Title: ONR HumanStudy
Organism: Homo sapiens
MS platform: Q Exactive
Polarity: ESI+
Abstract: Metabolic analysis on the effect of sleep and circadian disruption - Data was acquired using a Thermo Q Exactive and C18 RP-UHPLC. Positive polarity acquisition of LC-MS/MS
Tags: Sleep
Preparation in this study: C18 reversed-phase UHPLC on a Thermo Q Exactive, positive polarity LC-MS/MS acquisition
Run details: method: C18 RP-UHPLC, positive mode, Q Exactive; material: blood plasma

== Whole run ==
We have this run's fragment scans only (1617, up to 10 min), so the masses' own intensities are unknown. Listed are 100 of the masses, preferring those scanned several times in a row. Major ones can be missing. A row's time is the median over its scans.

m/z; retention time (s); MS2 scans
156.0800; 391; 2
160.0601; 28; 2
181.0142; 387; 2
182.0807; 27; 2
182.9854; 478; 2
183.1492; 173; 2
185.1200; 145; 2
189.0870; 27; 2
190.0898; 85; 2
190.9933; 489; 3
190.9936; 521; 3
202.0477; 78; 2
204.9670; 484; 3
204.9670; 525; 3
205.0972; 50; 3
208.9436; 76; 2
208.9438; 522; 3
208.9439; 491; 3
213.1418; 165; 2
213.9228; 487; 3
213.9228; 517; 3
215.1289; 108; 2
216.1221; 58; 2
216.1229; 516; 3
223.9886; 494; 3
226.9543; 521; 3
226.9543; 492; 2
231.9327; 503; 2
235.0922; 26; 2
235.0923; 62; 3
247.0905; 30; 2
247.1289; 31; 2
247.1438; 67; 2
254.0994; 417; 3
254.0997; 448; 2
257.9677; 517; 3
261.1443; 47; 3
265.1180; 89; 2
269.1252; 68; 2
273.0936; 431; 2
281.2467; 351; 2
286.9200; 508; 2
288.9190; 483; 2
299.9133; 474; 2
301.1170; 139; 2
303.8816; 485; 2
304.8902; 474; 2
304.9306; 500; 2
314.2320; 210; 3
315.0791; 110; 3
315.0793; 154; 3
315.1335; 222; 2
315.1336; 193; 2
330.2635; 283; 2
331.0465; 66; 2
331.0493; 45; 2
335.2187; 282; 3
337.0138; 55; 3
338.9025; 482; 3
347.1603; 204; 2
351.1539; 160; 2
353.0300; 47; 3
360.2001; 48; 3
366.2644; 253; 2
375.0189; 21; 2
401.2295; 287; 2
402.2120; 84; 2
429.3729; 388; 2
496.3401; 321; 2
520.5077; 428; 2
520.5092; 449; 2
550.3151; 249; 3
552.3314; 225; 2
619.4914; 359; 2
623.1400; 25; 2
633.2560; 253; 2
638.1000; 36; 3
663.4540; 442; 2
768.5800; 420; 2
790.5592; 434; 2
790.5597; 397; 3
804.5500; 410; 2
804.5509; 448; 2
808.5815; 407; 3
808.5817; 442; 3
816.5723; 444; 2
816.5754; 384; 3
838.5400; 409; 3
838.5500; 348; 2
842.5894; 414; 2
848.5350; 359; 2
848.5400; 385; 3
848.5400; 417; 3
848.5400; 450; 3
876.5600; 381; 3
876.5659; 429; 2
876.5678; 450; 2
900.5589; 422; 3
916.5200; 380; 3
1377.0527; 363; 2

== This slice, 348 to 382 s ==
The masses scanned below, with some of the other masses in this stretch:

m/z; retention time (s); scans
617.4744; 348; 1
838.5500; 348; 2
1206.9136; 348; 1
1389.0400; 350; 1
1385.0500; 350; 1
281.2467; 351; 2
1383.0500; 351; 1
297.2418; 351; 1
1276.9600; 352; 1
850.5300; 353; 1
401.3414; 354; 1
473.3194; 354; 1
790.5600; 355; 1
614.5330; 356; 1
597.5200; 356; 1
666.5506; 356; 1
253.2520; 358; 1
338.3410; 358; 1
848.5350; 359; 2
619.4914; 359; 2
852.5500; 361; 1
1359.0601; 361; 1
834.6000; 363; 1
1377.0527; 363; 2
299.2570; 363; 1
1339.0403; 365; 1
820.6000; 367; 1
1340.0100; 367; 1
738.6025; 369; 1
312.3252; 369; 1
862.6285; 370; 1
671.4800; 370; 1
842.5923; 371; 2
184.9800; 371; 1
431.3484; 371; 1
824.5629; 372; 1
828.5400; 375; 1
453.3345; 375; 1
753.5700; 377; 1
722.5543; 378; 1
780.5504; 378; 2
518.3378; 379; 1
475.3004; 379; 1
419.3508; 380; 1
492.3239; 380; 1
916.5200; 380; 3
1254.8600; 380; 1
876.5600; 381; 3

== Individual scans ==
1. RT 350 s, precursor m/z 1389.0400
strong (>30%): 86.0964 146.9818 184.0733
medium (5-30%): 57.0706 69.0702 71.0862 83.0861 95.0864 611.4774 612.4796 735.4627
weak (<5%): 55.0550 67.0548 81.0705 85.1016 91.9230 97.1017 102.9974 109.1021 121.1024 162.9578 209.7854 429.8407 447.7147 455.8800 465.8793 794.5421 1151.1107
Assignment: Small ions: 95.0864 C7H11+, 86.0964 C5H12N+, 83.0861 C6H11+, 71.0862 C5H11+, 69.0702 C5H9+, 57.0706 C4H9+.

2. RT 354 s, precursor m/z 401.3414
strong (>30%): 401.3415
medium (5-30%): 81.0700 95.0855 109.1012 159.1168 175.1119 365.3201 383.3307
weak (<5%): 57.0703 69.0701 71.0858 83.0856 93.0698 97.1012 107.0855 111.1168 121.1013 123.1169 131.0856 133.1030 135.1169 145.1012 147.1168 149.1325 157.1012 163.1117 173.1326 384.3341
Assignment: [M+H]+ of 7-Oxocholesterol (C27H44O2); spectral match. CC(C)CCCC(C)C1CCC2C3C(=O)C=C4CC(O)CCC4(C)C3CCC12C. Class: Lipids and lipid-like molecules > Steroids and steroid derivatives.
Annotated peaks: 57.0703: C4H9+; 69.0701: C5H9+; 81.0700: C6H9+; 83.0856: C6H11+; 93.0698: C7H9+; 95.0855: C7H11+; 107.0855: C8H11+; 109.1012: C8H13+; 121.1013: C9H13+; 123.1169: C9H15+; 131.0856: C10H11+; 135.1169: C10H15+; 145.1012: C11H13+; 147.1168: C11H15+; 149.1325: C11H17+; 157.1012: C12H13+; 159.1168: C12H15+; 163.1117: C11H15O+; 173.1326: C13H17+; 175.1119: C12H15O+; 365.3201: C27H41+; 383.3307: C27H43O+; 401.3415: C27H45O2+ (precursor)

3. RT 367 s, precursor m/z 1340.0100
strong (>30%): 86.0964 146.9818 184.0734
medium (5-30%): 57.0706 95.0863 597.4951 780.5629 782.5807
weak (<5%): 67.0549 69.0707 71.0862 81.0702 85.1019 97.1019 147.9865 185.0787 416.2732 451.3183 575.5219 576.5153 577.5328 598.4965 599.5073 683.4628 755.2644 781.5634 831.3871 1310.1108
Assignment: Small ions: 95.0863 C7H11+, 86.0964 C5H12N+, 57.0706 C4H9+.

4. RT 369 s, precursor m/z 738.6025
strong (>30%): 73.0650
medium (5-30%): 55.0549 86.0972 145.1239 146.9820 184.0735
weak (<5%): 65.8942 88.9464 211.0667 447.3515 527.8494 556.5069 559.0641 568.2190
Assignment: Small ions: 86.0972 C5H12N+, 73.0650 C4H9O+, 55.0549 C4H7+.

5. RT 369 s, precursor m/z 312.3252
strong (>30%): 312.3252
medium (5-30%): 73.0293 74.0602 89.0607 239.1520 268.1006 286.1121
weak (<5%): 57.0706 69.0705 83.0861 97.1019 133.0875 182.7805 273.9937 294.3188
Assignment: Small ions: 97.1019 C7H13+, 89.0607 C4H9O2+, 83.0861 C6H11+, 74.0602 C3H8NO+, 73.0293 C3H5O2+, 69.0705 C5H9+, 57.0706 C4H9+.

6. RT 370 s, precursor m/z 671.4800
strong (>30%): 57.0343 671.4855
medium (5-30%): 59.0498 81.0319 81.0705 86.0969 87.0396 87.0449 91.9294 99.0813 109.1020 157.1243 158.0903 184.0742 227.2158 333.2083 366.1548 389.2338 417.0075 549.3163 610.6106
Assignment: Small ions: 109.1020 C8H13+, 99.0813 C6H11O+, 87.0449 C4H7O2+, 86.0969 C5H12N+, 81.0705 C6H9+, 59.0498 C3H7O+, 57.0343 C3H5O+.

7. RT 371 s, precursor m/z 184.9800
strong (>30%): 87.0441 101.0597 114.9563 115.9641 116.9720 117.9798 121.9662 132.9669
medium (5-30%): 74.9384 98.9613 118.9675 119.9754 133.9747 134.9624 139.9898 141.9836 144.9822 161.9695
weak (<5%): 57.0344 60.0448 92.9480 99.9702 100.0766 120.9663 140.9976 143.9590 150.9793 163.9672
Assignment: Likely inorganic or metal-containing ion. This scan alone may not settle the call. Confidence 0.77.

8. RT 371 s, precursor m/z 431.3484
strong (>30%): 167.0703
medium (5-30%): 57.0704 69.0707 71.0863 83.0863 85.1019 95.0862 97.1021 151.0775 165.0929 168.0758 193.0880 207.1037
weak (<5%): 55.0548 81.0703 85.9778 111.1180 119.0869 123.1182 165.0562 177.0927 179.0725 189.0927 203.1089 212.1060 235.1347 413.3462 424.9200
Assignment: Small ions: 97.1021 C7H13+, 95.0862 C7H11+, 85.1019 C6H13+, 83.0863 C6H11+, 71.0863 C5H11+, 69.0707 C5H9+, 57.0704 C4H9+. Candidate ion formulas, none certain: C23H47N2O5+, score 0.30.

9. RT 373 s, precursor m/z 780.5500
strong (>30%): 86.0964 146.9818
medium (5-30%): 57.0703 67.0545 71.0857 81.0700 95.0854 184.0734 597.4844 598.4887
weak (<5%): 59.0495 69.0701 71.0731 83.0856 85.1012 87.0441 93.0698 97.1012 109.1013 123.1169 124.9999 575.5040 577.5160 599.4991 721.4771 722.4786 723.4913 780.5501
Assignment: Likely formula C42H80NO8P ([M+Na]+, ion C42H80NNaO8P+). Confidence 0.81. Class: Glycerophospholipids.
Annotated peaks: 57.0703: C4H9+; 67.0545: C5H7+; 71.0857: C5H11+; 81.0700: C6H9+; 83.0856: C6H11+; 86.0964: C5H12N+; 95.0854: C7H11+; 109.1013: C8H13+; 146.9818: C2H5NaO4P+; 599.4991: C37H68NaO4+; 721.4771: C39H71NaO8P+; 780.5501: C42H80NNaO8P+ (precursor)

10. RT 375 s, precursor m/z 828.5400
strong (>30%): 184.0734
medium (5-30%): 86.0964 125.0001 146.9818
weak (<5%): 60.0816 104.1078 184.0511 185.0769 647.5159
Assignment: Probably PC 36:5;O3, C44H78NO11P, as [M+H]+. Confidence 0.78.
Annotated peaks: 86.0964: C5H12N+; 125.0001: C2H6O4P+; 184.0734: C5H15NO4P+

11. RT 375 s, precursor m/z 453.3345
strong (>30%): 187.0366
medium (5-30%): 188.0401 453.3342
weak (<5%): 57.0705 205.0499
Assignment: Tentative composition C28H46NaO3+. Confidence 0.58.
Annotated peaks: 187.0366: C9H8NaO3+; 453.3342: C28H46NaO3+ (precursor)
Candidates for C28H46O3 [M+Na]+, with the chance of each: Cc1c(O)cc2c(c1C=O)OC(C)(CCCC(C)CCCC(C)CCCC(C)C)CC2, p=0.11; Cc1cc(O)c(C=O)c2c1OC(C)(CCCC(C)CCCC(C)CCCC(C)C)CC2, p=0.10; CC(=O)c1c(O)ccc2c1OC(C)(CCCC(C)CCCC(C)CCCC(C)C)CC2, p=0.06; CC(=O)c1cc2c(cc1O)OC(C)(CCCC(C)CCCC(C)CCCC(C)C)CC2, p=0.04; not listed, p=0.69

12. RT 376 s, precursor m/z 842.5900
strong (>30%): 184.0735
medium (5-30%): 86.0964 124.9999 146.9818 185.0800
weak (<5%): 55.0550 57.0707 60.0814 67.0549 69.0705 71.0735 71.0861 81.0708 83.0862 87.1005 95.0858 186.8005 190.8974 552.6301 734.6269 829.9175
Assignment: Tentatively the lipid PC 38:4;O2 (C46H84NO10P, [M+H]+). Confidence 0.67.
Annotated peaks: 86.0964: C5H12N+; 124.9999: C2H6O4P+; 184.0735: C5H15NO4P+; 185.0800: C9H13O4+

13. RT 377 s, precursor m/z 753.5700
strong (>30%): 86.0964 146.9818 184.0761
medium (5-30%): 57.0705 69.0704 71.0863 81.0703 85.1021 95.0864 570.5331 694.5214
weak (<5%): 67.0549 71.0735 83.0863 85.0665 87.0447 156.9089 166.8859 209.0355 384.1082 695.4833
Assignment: Small ions: 95.0864 C7H11+, 86.0964 C5H12N+, 85.1021 C6H13+, 81.0703 C6H9+, 71.0863 C5H11+, 69.0704 C5H9+, 57.0705 C4H9+.

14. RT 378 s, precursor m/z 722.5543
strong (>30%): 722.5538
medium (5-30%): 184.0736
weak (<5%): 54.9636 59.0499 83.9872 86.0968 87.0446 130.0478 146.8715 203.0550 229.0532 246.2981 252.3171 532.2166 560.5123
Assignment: Small ions: 87.0446 C4H7O2+, 86.0968 C5H12N+, 59.0499 C3H7O+. Candidate ion formulas, none certain: C40H77NNaO8+, score 0.13.

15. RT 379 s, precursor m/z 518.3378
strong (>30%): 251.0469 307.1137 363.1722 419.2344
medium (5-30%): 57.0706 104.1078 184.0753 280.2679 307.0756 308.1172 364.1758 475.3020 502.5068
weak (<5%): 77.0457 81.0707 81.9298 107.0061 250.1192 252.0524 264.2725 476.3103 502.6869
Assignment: Tentative composition C30H49NO4P+. Confidence 0.70.
Annotated peaks: 57.0706: C4H9+; 104.1078: C5H14NO+; 184.0753: C12H10NO+; 251.0469: C12H12O4P+; 363.1722: C20H28O4P+; 419.2344: C24H36O4P+

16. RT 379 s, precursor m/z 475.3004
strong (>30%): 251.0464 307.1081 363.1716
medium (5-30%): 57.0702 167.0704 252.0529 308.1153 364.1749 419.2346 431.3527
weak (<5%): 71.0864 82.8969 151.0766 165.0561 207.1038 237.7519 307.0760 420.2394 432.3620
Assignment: Likely formula C28H43O4P ([M+H]+, ion C28H44O4P+). Confidence 0.88. Class: Organic phosphoric acids and derivatives.
Annotated peaks: 57.0702: C4H9+; 251.0464: C12H12O4P+; 307.1081: C16H20O4P+; 308.1153: C16H21O4P+•; 363.1716: C20H28O4P+; 419.2346: C24H36O4P+

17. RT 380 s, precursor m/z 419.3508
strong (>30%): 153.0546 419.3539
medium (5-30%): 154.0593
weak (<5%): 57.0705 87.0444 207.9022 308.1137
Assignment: Tentative composition C27H47O3+. Confidence 0.72. Class: Prenol lipids.
Annotated peaks: 153.0546: C8H9O3+; 419.3539: C27H47O3+ (precursor)

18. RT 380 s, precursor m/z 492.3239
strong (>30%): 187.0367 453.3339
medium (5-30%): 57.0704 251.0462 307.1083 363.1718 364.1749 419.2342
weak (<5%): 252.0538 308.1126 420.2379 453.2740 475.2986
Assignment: Elutes with scan 16, and together they fit one molecule, C28H43O4P, as [M+H]+ there and [M+NH4]+ here. That would make the ion C28H47NO4P+.

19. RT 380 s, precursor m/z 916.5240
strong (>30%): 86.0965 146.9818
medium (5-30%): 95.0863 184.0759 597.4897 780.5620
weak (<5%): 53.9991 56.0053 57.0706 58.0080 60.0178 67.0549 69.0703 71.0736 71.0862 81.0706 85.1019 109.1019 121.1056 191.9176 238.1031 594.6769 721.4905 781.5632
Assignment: Small ions: 95.0863 C7H11+, 86.0965 C5H12N+.

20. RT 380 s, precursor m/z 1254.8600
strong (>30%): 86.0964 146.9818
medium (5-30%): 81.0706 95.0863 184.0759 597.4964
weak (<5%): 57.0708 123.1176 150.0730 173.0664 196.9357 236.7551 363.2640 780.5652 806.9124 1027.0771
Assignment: Small ions: 95.0863 C7H11+, 86.0964 C5H12N+, 81.0706 C6H9+.

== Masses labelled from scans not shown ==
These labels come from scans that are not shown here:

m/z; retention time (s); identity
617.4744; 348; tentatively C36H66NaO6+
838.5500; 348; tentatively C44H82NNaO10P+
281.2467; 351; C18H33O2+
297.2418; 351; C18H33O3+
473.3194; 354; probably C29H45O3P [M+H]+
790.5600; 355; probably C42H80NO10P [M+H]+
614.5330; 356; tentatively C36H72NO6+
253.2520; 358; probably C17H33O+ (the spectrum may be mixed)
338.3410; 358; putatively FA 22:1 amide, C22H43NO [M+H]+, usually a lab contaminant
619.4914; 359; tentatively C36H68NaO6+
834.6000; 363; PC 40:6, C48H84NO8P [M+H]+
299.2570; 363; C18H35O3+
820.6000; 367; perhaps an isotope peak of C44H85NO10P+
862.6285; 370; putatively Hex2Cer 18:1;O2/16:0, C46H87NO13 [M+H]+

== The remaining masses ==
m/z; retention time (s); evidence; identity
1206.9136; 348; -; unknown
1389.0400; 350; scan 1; unknown
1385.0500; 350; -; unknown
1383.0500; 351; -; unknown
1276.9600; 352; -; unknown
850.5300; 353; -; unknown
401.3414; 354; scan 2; putatively 7-Oxocholesterol, C27H44O2 [M+H]+
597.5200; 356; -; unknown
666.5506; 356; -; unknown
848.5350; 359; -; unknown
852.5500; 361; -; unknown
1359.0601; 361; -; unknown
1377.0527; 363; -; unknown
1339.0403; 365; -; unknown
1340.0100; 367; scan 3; unknown
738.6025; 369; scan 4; unknown
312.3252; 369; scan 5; unknown
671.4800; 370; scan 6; unknown
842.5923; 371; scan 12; tentatively PC 38:4;O2, C46H84NO10P [M+H]+
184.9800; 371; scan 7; probably an inorganic or metal-containing ion
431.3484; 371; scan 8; unknown
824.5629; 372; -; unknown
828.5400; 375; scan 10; likely PC 36:5;O3, C44H78NO11P [M+H]+
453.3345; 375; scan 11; tentatively C28H46NaO3+
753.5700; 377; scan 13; unknown
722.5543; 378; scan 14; unknown
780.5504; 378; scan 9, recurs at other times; probably C42H80NO8P [M+Na]+ (perhaps background, or a peak's tail)
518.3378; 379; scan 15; tentatively C30H49NO4P+
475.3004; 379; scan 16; probably C28H43O4P [M+H]+
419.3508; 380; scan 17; tentatively C27H47O3+
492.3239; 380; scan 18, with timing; probably [M+NH4]+ of the molecule that gives 475.3004 (C28H43O4P)
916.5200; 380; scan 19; unknown
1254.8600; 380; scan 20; unknown
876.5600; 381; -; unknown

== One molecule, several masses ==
- At 379 s, 2 masses probably come from one molecule, C28H43O4P: 475.3004 [M+H]+ and 492.3239 [M+NH4]+.